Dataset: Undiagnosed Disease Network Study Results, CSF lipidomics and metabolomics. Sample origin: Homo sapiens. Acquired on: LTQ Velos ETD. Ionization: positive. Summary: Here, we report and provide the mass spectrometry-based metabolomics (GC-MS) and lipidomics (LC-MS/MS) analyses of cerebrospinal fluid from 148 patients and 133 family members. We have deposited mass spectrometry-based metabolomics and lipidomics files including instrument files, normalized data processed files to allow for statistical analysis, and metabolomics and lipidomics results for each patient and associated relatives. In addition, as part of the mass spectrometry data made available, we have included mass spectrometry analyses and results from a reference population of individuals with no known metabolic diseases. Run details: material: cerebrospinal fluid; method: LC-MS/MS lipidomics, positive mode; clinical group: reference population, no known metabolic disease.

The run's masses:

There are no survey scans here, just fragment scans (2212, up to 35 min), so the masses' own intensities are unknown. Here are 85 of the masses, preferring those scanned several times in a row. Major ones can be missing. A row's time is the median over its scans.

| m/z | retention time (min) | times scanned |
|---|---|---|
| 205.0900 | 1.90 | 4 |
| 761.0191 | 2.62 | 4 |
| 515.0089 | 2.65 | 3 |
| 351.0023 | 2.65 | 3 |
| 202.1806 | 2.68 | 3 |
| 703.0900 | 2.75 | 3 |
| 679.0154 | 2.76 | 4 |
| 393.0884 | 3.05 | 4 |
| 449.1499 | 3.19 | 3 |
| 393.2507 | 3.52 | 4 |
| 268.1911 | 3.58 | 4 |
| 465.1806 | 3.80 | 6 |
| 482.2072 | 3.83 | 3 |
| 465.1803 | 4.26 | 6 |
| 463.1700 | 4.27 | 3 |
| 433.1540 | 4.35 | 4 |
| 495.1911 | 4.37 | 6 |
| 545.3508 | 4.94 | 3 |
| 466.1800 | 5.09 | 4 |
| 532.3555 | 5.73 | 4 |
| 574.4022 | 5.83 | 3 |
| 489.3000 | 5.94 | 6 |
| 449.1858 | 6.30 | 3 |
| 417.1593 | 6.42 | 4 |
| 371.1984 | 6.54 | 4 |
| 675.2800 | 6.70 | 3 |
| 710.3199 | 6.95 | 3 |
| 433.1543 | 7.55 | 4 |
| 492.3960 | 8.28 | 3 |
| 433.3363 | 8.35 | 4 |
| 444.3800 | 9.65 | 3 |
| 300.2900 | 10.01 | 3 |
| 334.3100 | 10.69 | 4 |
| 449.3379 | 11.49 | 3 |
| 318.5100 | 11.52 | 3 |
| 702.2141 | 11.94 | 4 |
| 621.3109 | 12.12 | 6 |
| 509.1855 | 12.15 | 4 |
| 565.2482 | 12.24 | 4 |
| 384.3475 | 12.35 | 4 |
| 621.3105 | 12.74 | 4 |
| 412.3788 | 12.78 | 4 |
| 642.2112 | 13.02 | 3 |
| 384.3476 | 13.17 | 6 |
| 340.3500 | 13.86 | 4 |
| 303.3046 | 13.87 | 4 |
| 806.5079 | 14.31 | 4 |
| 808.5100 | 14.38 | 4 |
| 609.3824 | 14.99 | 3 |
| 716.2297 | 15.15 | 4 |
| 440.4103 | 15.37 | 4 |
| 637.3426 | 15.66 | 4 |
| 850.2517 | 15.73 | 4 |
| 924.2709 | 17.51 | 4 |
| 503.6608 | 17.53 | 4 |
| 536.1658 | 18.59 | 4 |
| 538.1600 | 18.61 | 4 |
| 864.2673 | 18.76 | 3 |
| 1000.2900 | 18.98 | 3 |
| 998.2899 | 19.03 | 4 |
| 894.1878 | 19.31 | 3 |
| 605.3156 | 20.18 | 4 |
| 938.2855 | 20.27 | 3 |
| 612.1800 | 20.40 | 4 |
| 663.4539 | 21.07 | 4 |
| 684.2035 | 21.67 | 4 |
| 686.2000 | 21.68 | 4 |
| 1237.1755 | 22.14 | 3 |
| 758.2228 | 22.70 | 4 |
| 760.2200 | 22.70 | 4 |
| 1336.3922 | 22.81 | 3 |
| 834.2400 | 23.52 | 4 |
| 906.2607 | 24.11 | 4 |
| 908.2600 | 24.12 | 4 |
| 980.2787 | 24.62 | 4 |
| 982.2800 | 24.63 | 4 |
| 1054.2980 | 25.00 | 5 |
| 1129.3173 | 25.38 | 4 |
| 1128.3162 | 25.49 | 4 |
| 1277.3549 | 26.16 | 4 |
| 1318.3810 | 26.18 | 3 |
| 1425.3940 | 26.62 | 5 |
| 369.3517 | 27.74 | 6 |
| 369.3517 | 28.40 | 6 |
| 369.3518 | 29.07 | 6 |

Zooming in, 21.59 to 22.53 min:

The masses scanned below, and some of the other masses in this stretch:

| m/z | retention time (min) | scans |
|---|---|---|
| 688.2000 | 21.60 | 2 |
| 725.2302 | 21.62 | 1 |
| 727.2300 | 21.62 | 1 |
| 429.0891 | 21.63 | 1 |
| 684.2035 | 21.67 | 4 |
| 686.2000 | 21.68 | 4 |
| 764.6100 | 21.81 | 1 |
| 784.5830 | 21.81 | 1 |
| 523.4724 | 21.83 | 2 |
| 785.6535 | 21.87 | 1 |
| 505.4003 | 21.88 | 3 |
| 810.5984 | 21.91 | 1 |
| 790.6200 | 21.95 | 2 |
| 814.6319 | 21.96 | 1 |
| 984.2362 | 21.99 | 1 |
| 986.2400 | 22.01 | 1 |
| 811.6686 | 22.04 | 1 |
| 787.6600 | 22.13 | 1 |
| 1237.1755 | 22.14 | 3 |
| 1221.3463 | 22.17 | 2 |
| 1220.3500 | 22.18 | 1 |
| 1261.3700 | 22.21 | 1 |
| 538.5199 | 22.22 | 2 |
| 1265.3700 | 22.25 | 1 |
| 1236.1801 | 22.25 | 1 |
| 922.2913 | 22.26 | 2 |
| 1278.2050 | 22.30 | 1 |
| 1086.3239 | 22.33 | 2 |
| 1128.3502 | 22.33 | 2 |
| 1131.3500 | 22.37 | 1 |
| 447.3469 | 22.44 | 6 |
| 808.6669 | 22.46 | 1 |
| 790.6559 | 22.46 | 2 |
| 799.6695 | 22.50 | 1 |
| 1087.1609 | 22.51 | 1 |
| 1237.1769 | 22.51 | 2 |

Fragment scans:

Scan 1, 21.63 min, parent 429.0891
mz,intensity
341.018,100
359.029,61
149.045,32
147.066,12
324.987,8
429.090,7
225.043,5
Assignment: Likely siloxane background ion.

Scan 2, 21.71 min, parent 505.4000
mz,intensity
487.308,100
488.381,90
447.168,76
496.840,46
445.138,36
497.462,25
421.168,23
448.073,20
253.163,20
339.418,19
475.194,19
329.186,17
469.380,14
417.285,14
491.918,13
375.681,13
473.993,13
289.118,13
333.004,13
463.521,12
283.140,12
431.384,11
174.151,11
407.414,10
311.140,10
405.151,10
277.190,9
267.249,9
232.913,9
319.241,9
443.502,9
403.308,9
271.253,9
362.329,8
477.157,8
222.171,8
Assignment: Ion formula probably C30H53N2O4+. This scan alone may not settle the call.

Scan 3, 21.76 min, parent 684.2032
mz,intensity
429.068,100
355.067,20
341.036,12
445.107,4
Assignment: Likely siloxane background ion. This scan alone may not settle the call.

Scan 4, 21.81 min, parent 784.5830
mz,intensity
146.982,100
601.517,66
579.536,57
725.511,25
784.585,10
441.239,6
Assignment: Ion formula probably C42H84NNaO8P+. Class: Glycerophospholipids.
Fragment ions:
  146.982: C2H5NaO4P+
  441.239: C21H39NaO6P+
  725.511: C39H75NaO8P+
  784.585: precursor

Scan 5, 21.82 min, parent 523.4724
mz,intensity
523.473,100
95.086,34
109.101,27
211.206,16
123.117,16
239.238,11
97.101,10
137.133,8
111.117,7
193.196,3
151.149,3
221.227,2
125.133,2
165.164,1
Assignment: Ion formula probably C33H63O4+.
Fragment ions:
  95.086: C7H11+
  97.101: C7H13+
  109.101: C8H13+
  111.117: C8H15+
  123.117: C9H15+
  125.133: C9H17+
  137.133: C10H17+
  151.149: C11H19+
  193.196: C14H25+
  211.206: C14H27O+
  221.227: C16H29+
  239.238: C16H31O+
  523.473: precursor

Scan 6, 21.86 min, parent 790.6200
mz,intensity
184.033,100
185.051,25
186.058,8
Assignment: Ion formula probably C47H84NO8+. This scan alone may not settle the call. Much of the strong signal is not assigned to this ion.

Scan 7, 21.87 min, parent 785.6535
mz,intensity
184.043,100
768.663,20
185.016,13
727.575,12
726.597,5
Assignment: A weak lead: SM 40:2;O2, C45H89N2O6P, [M+H]+.
Fragment ions:
  727.575: C41H80N2O6P+

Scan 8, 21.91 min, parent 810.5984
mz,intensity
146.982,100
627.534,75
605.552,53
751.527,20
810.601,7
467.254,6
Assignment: Composition C44H86NNaO8P+; not identified further. This scan alone may not settle the call.
Fragment ions:
  146.982: C2H5NaO4P+
  467.254: C23H41NaO6P+
  751.527: C41H77NaO8P+
  810.601: precursor

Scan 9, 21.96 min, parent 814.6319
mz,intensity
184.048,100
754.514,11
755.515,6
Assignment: Ion formula probably C46H89NO8P+. This scan alone may not settle the call.

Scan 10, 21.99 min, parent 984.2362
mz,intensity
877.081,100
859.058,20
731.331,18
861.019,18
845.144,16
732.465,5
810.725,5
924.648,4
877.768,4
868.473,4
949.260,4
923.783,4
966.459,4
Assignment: Likely siloxane background ion. This scan alone may not settle the call.

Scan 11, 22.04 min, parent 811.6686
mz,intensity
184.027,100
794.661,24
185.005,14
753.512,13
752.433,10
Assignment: Ion formula probably C47H92N2O6P+. This scan alone may not settle the call.

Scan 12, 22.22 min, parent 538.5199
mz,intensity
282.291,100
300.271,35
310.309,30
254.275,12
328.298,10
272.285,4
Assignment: Ion formula probably C34H68NO3+.
Fragment ions:
  310.309: C20H40NO+

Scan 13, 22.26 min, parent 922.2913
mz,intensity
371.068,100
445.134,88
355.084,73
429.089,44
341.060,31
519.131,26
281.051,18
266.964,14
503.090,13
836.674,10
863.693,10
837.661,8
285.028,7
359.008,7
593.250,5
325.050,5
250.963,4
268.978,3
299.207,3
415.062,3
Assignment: Likely siloxane background ion. This scan alone may not settle the call.

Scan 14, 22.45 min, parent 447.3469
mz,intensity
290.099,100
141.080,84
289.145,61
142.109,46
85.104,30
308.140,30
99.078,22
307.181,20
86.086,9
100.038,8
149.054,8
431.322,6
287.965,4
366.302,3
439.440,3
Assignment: Ion formula probably C28H47O4+. Much of the strong signal is not assigned to this ion.

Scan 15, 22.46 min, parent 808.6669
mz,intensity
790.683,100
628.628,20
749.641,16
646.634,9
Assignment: Ion formula probably C48H90NO8+. This scan alone may not settle the call. Much of the strong signal is not assigned to this ion.

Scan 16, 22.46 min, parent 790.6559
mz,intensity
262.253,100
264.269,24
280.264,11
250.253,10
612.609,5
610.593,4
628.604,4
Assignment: A weak lead: HexCer 42:3;O2, C48H89NO8, [M+H-H2O]+.
Fragment ions:
  250.253: C17H32N+
  262.253: C18H32N+
  264.269: C18H34N+
  280.264: C18H34NO+
  612.609: C42H78NO+

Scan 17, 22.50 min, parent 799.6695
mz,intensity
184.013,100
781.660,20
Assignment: Ion C46H92N2O6P+, likely [M+H]+ of C46H91N2O6P; structure open. This scan alone may not settle the call.
Fragment ions:
  781.660: C46H90N2O5P+

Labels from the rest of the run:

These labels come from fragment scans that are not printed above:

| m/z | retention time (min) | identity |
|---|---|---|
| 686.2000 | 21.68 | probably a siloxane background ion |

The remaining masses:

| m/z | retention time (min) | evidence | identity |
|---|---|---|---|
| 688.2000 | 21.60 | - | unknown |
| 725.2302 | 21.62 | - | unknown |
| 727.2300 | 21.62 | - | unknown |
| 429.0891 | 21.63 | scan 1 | probably a siloxane background ion |
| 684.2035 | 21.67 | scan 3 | probably a siloxane background ion |
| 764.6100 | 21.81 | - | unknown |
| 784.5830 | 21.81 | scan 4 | tentatively C42H84NNaO8P+ |
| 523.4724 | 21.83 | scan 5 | tentatively C33H63O4+ |
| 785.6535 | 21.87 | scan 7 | tentatively SM 40:2;O2, C45H89N2O6P [M+H]+ |
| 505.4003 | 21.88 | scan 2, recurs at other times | tentatively C30H53N2O4+ (perhaps background, or a peak's tail) |
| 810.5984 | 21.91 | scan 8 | probably C44H86NNaO8P+ |
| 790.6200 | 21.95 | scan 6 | tentatively C47H84NO8+ (the spectrum may be mixed) |
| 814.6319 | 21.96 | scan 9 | tentatively C46H89NO8P+ |
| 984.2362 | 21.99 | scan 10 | probably a siloxane background ion |
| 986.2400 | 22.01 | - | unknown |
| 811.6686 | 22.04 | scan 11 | tentatively C47H92N2O6P+ |
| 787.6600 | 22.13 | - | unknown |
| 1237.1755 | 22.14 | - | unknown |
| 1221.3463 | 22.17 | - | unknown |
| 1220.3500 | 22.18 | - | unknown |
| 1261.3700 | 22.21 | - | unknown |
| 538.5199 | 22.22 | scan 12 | tentatively C34H68NO3+ |
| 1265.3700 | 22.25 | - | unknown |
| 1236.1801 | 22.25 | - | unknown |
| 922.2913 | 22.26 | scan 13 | probably a siloxane background ion |
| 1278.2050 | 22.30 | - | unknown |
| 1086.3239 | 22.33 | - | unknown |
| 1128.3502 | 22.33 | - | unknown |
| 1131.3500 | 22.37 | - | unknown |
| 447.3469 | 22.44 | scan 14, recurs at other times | tentatively C28H47O4+ (the spectrum may be mixed) (perhaps background, or a peak's tail) |
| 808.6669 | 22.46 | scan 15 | tentatively C48H90NO8+ (the spectrum may be mixed) |
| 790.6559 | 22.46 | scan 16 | tentatively HexCer 42:3;O2, C48H89NO8 [M+H-H2O]+ |
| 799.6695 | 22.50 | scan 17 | probably C46H91N2O6P [M+H]+ |
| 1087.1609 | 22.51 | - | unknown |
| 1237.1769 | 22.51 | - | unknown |